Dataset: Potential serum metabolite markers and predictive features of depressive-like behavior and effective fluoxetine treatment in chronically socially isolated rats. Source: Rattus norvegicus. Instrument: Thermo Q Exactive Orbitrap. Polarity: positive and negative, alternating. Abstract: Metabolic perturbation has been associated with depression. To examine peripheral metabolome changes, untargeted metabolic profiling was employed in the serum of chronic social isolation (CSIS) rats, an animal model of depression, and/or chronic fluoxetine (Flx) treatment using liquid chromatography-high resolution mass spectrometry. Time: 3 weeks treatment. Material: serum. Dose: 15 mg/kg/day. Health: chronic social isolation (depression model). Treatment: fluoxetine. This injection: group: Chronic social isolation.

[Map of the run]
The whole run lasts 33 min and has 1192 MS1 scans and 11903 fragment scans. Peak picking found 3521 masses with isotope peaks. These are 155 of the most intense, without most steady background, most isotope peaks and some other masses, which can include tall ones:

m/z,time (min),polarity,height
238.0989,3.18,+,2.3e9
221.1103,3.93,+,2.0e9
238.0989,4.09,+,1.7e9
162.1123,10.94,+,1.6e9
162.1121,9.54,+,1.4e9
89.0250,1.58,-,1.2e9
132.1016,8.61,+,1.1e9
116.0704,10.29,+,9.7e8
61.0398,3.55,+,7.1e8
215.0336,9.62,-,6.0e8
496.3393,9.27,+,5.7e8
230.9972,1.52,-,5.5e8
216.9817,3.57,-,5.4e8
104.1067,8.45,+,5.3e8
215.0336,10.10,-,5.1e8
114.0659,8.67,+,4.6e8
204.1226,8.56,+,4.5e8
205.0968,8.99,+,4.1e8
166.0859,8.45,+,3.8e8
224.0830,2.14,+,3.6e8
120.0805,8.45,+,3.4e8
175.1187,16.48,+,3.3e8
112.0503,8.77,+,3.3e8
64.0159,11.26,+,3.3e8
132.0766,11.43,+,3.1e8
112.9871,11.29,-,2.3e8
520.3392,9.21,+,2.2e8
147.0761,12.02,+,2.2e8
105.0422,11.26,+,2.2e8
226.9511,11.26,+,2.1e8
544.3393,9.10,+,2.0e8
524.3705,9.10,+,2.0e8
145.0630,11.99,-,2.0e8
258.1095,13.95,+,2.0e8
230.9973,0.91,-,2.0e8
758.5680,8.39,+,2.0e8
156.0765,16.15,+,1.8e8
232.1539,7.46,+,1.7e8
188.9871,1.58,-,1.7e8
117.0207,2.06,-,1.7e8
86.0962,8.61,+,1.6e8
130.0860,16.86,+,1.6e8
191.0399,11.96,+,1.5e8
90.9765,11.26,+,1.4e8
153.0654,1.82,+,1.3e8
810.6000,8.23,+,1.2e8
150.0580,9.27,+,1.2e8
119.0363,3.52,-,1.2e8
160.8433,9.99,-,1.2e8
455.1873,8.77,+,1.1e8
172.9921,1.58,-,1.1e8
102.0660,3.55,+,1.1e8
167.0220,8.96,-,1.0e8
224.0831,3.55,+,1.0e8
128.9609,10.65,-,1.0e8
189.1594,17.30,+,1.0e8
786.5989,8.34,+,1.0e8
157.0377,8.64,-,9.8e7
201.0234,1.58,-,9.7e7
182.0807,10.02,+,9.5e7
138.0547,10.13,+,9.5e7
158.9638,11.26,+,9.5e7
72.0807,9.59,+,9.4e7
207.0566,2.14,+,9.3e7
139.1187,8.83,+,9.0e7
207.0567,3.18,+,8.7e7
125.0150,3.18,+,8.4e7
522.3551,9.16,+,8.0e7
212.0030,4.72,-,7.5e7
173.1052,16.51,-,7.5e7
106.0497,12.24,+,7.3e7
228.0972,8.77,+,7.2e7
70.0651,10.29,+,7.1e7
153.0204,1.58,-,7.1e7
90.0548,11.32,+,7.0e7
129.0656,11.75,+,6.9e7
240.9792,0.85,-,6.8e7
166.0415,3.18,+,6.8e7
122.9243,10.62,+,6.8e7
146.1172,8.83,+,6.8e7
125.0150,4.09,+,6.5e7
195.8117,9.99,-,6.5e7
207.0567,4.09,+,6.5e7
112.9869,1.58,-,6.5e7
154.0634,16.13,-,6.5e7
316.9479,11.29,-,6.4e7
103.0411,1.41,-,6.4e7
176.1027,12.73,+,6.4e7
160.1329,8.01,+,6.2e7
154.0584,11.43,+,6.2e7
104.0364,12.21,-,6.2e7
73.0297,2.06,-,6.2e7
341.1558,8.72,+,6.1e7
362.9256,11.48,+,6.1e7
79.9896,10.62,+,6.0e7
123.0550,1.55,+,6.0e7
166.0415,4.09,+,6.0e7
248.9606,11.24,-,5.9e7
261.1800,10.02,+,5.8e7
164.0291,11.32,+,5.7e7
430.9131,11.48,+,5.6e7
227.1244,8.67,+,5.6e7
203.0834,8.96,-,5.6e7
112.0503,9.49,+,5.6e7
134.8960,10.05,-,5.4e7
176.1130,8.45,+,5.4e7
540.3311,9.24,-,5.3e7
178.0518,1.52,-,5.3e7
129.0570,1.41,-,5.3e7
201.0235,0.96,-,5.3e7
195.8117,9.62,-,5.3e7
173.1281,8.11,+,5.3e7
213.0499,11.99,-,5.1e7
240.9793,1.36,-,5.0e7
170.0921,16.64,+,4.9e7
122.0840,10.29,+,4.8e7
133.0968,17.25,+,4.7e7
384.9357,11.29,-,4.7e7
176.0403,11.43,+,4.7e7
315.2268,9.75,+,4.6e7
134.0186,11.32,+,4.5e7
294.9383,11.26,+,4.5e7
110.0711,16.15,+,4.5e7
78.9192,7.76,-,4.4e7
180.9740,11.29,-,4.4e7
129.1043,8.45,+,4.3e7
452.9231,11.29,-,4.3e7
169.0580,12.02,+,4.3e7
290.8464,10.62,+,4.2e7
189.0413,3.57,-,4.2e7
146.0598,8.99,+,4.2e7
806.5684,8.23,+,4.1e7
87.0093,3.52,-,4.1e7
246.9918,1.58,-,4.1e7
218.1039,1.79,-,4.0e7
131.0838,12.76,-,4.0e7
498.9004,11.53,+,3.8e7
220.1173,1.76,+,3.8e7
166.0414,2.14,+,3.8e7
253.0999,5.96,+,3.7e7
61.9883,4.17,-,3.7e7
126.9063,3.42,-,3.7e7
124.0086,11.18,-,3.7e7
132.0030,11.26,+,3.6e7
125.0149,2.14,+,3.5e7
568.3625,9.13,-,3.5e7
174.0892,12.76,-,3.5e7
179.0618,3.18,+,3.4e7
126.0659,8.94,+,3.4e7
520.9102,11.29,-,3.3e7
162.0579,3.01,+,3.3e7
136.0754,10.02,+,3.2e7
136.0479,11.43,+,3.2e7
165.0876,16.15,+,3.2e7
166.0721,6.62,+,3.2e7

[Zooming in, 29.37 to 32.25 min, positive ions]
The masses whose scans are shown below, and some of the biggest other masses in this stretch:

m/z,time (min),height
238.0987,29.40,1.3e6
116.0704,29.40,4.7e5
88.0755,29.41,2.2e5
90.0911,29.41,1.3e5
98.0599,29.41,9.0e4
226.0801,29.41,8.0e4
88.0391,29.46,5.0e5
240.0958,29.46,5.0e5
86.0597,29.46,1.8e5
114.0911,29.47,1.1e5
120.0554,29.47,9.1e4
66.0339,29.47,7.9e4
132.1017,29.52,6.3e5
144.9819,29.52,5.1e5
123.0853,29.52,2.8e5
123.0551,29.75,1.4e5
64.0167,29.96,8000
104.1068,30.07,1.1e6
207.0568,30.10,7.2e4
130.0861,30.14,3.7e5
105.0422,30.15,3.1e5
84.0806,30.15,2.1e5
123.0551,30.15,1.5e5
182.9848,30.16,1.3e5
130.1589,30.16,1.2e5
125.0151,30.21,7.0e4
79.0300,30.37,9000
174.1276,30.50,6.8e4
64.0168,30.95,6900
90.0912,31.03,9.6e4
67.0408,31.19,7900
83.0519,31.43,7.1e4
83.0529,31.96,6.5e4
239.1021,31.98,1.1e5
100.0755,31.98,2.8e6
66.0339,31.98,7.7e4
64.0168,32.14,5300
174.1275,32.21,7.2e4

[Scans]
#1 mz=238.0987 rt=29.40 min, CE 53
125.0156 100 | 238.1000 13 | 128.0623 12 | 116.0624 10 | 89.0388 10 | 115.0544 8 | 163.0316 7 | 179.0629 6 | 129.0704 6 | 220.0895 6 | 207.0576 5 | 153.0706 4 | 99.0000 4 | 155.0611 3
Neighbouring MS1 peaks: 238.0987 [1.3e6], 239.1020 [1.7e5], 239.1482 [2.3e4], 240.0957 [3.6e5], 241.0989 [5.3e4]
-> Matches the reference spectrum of Ketamine. Formula C13H16ClNO, ion [M+H]+, structure CNC1(c2ccccc2Cl)CCCCC1=O.
Peak assignments: 89.0388 = C7H5+ (loss of C6H12ClNO); 99.0000 = C5H4Cl+ (loss of C8H13NO); 115.0544 = C9H7+ (loss of C4H10ClNO); 116.0624 = C9H8+•; 125.0156 = C7H6Cl+ chlorobenzyl; 128.0623 = C10H8+•; 129.0704 = C10H9+ (loss of C3H8ClNO); 163.0316 = C10H8Cl+ (loss of C3H9NO); 238.1000 = C13H17ClNO+ precursor

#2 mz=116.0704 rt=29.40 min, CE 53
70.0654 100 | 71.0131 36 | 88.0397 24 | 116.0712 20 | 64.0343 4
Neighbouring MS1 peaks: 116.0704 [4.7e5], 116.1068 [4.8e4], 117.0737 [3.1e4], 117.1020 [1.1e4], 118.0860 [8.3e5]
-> [M+H]+ of C5H9NO2; best candidate, uncertain: Proline, O=C(O)C1CCCN1.
Structure candidates for C5H9NO2 [M+H]+, most likely first: Proline, O=C(O)C1CCCN1 0.59; not listed 0.41
Peak assignments: 70.0654 = C4H8N+ (loss of CH2O2); 71.0131 = C3H3O2+ (loss of C2H7N); 88.0397 = C3H6NO2+ (loss of C2H4); 116.0712 = C5H10NO2+ precursor

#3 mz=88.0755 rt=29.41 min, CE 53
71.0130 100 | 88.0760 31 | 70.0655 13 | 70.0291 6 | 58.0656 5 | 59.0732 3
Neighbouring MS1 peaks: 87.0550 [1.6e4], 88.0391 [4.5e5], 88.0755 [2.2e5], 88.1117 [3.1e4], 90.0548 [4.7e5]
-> C4H10NO+; most likely C4H9NO as [M+H]+. No structure assigned. Some main peaks are unassigned, so the spectrum may be mixed. The spectrum may be mixed.

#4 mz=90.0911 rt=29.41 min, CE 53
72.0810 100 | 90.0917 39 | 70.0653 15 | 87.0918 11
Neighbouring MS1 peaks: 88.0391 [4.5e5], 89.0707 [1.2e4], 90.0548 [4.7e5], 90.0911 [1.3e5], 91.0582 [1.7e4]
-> [M+H]+ of C4H11NO, probably Dimethylethanolamine, CN(C)CCO. The spectrum may be mixed.
Structure candidates for C4H11NO [M+H]+, most likely first: Dimethylethanolamine, CN(C)CCO 0.80; not listed 0.20
Peak assignments: 72.0810 = C4H10N+ (loss of H2O); 90.0917 = C4H12NO+ precursor

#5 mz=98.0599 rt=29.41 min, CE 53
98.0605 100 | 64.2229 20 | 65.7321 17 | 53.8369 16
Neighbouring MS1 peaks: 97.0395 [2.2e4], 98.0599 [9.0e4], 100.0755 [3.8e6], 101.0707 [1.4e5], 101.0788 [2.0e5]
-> Composition C5H8NO+; not identified further. This scan alone may not settle the call.

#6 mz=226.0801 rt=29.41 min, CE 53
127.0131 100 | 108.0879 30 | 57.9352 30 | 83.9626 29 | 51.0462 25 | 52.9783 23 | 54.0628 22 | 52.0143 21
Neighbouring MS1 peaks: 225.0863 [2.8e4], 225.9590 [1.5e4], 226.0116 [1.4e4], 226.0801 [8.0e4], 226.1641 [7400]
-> Best ion formula, uncertain: C12H15ClNO+. The selected precursor is its M+2 isotope peak.

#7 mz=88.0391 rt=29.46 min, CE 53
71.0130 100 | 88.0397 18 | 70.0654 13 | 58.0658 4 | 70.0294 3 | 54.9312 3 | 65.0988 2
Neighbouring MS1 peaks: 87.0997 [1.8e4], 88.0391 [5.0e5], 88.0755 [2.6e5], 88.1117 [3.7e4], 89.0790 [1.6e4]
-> Composition C3H6NO2+; not identified further.
Peak assignments: 71.0130 = C3H3O2+ (loss of NH3); 88.0397 = C3H6NO2+ precursor

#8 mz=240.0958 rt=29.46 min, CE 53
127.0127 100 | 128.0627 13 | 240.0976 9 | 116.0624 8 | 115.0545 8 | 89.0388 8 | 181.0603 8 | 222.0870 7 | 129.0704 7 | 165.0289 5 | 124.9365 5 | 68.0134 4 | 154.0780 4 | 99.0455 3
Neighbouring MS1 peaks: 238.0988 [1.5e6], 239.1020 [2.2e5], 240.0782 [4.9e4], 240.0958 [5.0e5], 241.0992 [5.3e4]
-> Composition C13H17ClNO+; not identified further. The selected precursor is its M+2 isotope peak.

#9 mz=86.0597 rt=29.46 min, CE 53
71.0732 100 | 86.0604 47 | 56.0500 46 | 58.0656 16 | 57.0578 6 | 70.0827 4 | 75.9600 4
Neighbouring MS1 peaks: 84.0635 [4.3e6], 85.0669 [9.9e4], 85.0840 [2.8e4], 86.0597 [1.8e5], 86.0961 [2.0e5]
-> C4H8NO+; most likely C4H7NO as [M+H]+. No structure assigned. The spectrum may be mixed.

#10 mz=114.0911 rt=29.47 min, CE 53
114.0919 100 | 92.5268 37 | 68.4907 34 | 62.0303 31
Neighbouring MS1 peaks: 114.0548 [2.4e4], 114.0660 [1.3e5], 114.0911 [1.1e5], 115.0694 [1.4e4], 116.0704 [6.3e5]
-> Best ion formula, uncertain: C6H12NO+. This scan alone may not settle the call. The spectrum may be mixed.

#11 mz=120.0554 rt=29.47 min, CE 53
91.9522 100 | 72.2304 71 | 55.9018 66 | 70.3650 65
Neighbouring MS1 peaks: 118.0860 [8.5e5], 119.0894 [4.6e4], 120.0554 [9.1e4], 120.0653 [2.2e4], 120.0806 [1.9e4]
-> Best ion formula, uncertain: C6H6N3+. This scan alone may not settle the call. Some main peaks are unassigned, so the spectrum may be mixed.

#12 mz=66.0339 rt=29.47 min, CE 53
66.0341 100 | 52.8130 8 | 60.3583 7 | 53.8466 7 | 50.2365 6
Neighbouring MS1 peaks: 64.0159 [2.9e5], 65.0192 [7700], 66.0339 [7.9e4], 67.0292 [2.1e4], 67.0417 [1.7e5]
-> Best ion formula, uncertain: C4H4N+. Another ion of the same compound would help confirm this.

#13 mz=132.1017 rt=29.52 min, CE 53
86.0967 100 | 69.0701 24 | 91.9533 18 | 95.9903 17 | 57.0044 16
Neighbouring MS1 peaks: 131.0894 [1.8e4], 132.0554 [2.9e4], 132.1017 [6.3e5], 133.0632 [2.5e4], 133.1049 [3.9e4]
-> C6H14NO2+; most likely C6H13NO2 as [M+H]+. No structure assigned. Class: Carboxylic acids and derivatives.
Structure candidates for C6H13NO2 [M+H]+, most likely first: Leucine, CC(C)CC(N)C(=O)O 0.34; Norleucine, CCCCC(N)C(=O)O 0.08; Isoleucine, CCC(C)C(N)C(=O)O 0.04; not listed 0.54
Peak assignments: 69.0701 = C5H9+ (loss of CH5NO2); 86.0967 = C5H12N+ (loss of CH2O2)

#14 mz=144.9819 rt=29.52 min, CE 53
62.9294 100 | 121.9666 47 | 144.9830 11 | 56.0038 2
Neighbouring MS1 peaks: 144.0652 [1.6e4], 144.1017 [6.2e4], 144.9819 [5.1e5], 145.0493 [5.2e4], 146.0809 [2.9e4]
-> Reads as inorganic or metal-containing ion.

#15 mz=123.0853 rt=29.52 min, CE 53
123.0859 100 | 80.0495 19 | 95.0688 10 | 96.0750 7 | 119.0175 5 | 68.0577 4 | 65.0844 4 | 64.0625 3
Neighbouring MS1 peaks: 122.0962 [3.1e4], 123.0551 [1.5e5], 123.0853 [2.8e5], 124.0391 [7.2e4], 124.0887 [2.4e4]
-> Mass differences fit HCN to 96.0750.

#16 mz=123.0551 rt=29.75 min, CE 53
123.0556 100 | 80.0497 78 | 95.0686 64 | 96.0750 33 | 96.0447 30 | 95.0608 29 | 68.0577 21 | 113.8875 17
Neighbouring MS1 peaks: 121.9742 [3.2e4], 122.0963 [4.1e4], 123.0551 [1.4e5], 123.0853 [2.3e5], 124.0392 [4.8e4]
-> Best structure, with high confidence: Nicotinamide, NC(=O)c1cccnc1 (C6H6N2O, [M+H]+).
Structure candidates for C6H6N2O [M+H]+, most likely first: Nicotinamide, NC(=O)c1cccnc1 0.91; not listed 0.09
Peak assignments: 80.0497 = C5H6N+ (loss of HNCO); 95.0608 = C5H7N2+ (loss of CO); 96.0447 = C5H6NO+ (loss of HCN); 123.0556 = C6H7N2O+ precursor

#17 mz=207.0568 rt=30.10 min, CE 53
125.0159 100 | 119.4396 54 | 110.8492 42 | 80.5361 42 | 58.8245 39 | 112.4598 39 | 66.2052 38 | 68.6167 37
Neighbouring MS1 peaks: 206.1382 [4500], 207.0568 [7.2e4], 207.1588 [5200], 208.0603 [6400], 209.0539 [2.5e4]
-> Best ion formula, uncertain: C12H12ClO+. Another ion of the same compound would help confirm this. Some main peaks are unassigned, so the spectrum may be mixed.

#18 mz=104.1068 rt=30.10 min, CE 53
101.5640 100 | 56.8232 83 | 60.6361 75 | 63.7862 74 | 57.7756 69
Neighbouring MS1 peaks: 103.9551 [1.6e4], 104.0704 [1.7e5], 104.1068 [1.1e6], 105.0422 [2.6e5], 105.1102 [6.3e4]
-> Composition C5H14NO+; not identified further. This scan alone may not settle the call. Some main peaks are unassigned, so the spectrum may be mixed.

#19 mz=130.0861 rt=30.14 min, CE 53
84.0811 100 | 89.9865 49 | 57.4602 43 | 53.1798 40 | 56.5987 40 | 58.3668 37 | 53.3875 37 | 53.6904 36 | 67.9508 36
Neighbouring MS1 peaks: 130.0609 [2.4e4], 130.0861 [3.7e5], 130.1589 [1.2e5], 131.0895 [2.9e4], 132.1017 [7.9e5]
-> C6H12NO2+; most likely C6H11NO2 as [M+H]+. No structure assigned. Some main peaks are unassigned, so the spectrum may be mixed.

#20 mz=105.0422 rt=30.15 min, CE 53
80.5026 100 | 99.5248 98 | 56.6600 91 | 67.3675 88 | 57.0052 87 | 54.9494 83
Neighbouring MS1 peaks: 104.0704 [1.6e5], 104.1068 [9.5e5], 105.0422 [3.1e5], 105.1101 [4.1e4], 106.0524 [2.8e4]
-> Best ion formula, uncertain: C4H6N2Na+. Another ion of the same compound would help confirm this. Some main peaks are unassigned, so the spectrum may be mixed.

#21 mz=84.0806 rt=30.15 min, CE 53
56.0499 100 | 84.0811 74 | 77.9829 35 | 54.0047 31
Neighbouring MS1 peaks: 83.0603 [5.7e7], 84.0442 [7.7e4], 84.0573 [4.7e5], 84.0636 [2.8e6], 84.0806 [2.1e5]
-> C5H10N+; most likely C5H9N as [M+H]+. No structure assigned. The spectrum may be mixed.
Structure candidates for C5H9N [M+H]+, most likely first: Pentanenitrile, CCCCC#N 0.17; 2-Methylbutyronitrile, CCC(C)C#N 0.06; 1-methyl-1-azaspiro[2.2]pentane, CN1CC12CC2 0.05; not listed 0.72
Peak assignments: 56.0499 = C3H6N+ (loss of C2H4); 84.0811 = C5H10N+ precursor

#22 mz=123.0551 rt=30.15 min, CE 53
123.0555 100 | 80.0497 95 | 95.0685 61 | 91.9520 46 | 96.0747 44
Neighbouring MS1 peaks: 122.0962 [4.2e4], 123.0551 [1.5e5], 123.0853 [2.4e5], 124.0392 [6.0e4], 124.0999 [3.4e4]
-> [M+H]+ of C6H6N2O; a weak lead is Nicotinamide, NC(=O)c1cccnc1 or something close to it. The spectrum may be mixed.

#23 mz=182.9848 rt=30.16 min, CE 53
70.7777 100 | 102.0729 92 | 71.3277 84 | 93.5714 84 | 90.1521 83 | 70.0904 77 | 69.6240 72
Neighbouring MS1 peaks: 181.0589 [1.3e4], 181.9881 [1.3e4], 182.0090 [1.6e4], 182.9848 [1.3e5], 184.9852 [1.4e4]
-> Reads as inorganic or metal-containing ion. This scan alone may not settle the call.

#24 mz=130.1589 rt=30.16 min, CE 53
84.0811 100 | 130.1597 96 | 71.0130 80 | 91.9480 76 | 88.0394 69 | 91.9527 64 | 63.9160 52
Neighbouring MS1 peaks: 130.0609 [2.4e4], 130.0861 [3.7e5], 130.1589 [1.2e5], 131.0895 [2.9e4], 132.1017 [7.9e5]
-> Best ion formula, uncertain: C8H20N+. This scan alone may not settle the call. Some main peaks are unassigned, so the spectrum may be mixed. The spectrum may be mixed.

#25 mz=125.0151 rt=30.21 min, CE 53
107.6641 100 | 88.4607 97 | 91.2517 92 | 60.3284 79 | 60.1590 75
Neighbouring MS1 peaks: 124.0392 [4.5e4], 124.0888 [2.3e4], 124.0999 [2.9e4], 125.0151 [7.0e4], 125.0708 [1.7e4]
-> Composition C7H6Cl+; not identified further. May be an in-source fragment. Some main peaks are unassigned, so the spectrum may be mixed.

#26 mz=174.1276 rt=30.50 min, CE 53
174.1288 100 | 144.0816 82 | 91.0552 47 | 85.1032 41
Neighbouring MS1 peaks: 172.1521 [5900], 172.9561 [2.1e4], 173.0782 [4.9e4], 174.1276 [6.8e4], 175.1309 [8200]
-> Composition C12H16N+; not identified further.
Peak assignments: 91.0552 = C7H7+ (loss of C5H9N); 144.0816 = C10H10N+ (loss of C2H6); 174.1288 = C12H16N+ precursor

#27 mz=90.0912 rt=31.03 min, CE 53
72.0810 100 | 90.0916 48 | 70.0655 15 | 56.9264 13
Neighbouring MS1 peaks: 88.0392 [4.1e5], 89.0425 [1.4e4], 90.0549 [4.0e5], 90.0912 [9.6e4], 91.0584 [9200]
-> C4H12NO+; most likely C4H11NO as [M+H]+. No structure assigned.
Structure candidates for C4H11NO [M+H]+, most likely first: Dimethylethanolamine, CN(C)CCO 0.41; 2-(ethylamino)ethanol, CCNCCO 0.11; propan-2-yloxymethanamine, CC(C)OCN 0.05; not listed 0.43
Peak assignments: 72.0810 = C4H10N+ (loss of H2O); 90.0916 = C4H12NO+ precursor

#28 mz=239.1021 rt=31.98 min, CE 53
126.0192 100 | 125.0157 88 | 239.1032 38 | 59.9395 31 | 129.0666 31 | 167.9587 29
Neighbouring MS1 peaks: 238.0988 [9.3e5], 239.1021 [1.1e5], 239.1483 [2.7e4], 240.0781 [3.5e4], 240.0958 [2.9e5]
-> Composition C13H17ClNO+; not identified further. The selected precursor is its M+1 isotope peak.

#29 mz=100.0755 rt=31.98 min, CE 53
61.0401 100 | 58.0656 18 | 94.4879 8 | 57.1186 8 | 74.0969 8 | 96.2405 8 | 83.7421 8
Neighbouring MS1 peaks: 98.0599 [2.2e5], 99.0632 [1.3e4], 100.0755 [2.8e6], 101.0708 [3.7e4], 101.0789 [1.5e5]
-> Best ion formula, uncertain: C5H10NO+. Some main peaks are unassigned, so the spectrum may be mixed.

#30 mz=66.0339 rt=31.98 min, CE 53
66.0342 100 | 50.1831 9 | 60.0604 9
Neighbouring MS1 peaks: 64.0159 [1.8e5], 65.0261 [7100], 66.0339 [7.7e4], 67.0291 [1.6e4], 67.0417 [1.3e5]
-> Best ion formula, uncertain: C4H4N+. Another ion of the same compound would help confirm this.

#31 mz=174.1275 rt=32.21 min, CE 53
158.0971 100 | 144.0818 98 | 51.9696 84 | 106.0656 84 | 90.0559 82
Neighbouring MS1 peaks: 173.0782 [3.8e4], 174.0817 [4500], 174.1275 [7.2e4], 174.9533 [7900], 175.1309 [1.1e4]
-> Composition C12H16N+; not identified further.
Structure candidates for C12H15N [M+H]+, most likely first: 2,2,4-Trimethyl-1,2-dihydroquinoline, CC1=CC(C)(C)Nc2ccccc21 0.34; 1,3,3-trimethyl-2-methylideneindole, C=C1N(C)c2ccccc2C1(C)C 0.12; 2,4,6-trimethyl-1,2-dihydroquinoline, CC1=CC(C)Nc2ccc(C)cc21 0.03; not listed 0.51
Peak assignments: 106.0656 = C7H8N+ (loss of C5H8); 144.0818 = C10H10N+ (loss of C2H6); 158.0971 = C11H12N+ (loss of CH4)

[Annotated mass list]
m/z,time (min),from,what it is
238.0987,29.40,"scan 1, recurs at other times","putatively Ketamine, C13H16ClNO [M+H]+ (perhaps background, or a peak's tail)"
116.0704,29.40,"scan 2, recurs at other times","tentatively Proline, C5H9NO2 [M+H]+ (perhaps background, or a peak's tail)"
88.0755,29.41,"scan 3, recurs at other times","probably C4H9NO [M+H]+ (the spectrum may be mixed) (perhaps background, or a peak's tail)"
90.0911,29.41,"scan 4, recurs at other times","likely Dimethylethanolamine, C4H11NO [M+H]+ (the spectrum may be mixed) (perhaps background, or a peak's tail)"
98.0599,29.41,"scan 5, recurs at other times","probably C5H8NO+ (perhaps background, or a peak's tail)"
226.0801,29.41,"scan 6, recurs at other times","perhaps an isotope peak of C12H15ClNO+ (perhaps background, or a peak's tail)"
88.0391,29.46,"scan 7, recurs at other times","C3H6NO2+ (perhaps background, or a peak's tail)"
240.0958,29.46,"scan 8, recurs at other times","perhaps an isotope peak of C13H17ClNO+ (perhaps background, or a peak's tail)"
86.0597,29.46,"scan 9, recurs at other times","probably C4H7NO [M+H]+ (the spectrum may be mixed) (perhaps background, or a peak's tail)"
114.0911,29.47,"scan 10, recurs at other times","tentatively C6H12NO+ (the spectrum may be mixed) (perhaps background, or a peak's tail)"
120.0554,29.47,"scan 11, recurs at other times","tentatively C6H6N3+ (the spectrum may be mixed) (perhaps background, or a peak's tail)"
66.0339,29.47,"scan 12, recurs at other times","tentatively C4H4N+ (perhaps background, or a peak's tail)"
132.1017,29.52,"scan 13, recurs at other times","probably C6H13NO2 [M+H]+ (perhaps background, or a peak's tail)"
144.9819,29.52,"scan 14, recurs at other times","probably an inorganic or metal-containing ion (perhaps background, or a peak's tail)"
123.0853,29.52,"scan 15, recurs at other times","unlabelled (perhaps background, or a peak's tail)"
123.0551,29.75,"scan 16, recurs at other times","Nicotinamide, C6H6N2O [M+H]+ (perhaps background, or a peak's tail)"
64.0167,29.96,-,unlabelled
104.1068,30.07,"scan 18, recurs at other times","probably C5H14NO+ (the spectrum may be mixed) (perhaps background, or a peak's tail)"
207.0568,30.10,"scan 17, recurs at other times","tentatively C12H12ClO+ (the spectrum may be mixed) (perhaps background, or a peak's tail)"
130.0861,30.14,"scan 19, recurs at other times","probably C6H11NO2 [M+H]+ (the spectrum may be mixed) (perhaps background, or a peak's tail)"
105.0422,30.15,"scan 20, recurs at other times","tentatively C4H6N2Na+ (the spectrum may be mixed) (perhaps background, or a peak's tail)"
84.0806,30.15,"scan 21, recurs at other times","probably C5H9N [M+H]+ (the spectrum may be mixed) (perhaps background, or a peak's tail)"
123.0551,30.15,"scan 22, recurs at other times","tentatively Nicotinamide or an isomer, C6H6N2O [M+H]+ (the spectrum may be mixed) (perhaps background, or a peak's tail)"
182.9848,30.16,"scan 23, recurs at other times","probably an inorganic or metal-containing ion (perhaps background, or a peak's tail)"
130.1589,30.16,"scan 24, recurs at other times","tentatively C8H20N+ (the spectrum may be mixed) (perhaps background, or a peak's tail)"
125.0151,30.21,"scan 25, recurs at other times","probably C7H6Cl+ (the spectrum may be mixed) (perhaps background, or a peak's tail)"
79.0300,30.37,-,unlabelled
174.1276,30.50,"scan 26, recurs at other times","C12H16N+ (perhaps background, or a peak's tail)"
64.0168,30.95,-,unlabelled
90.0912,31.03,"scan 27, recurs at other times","probably C4H11NO [M+H]+ (perhaps background, or a peak's tail)"
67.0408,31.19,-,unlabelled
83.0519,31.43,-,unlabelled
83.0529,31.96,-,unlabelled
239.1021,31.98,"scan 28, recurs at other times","perhaps an isotope peak of C13H17ClNO+ (perhaps background, or a peak's tail)"
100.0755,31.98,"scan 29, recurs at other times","tentatively C5H10NO+ (the spectrum may be mixed) (perhaps background, or a peak's tail)"
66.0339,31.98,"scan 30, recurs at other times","tentatively C4H4N+ (perhaps background, or a peak's tail)"
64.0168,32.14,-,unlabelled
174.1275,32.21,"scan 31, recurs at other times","C12H16N+ (perhaps background, or a peak's tail)"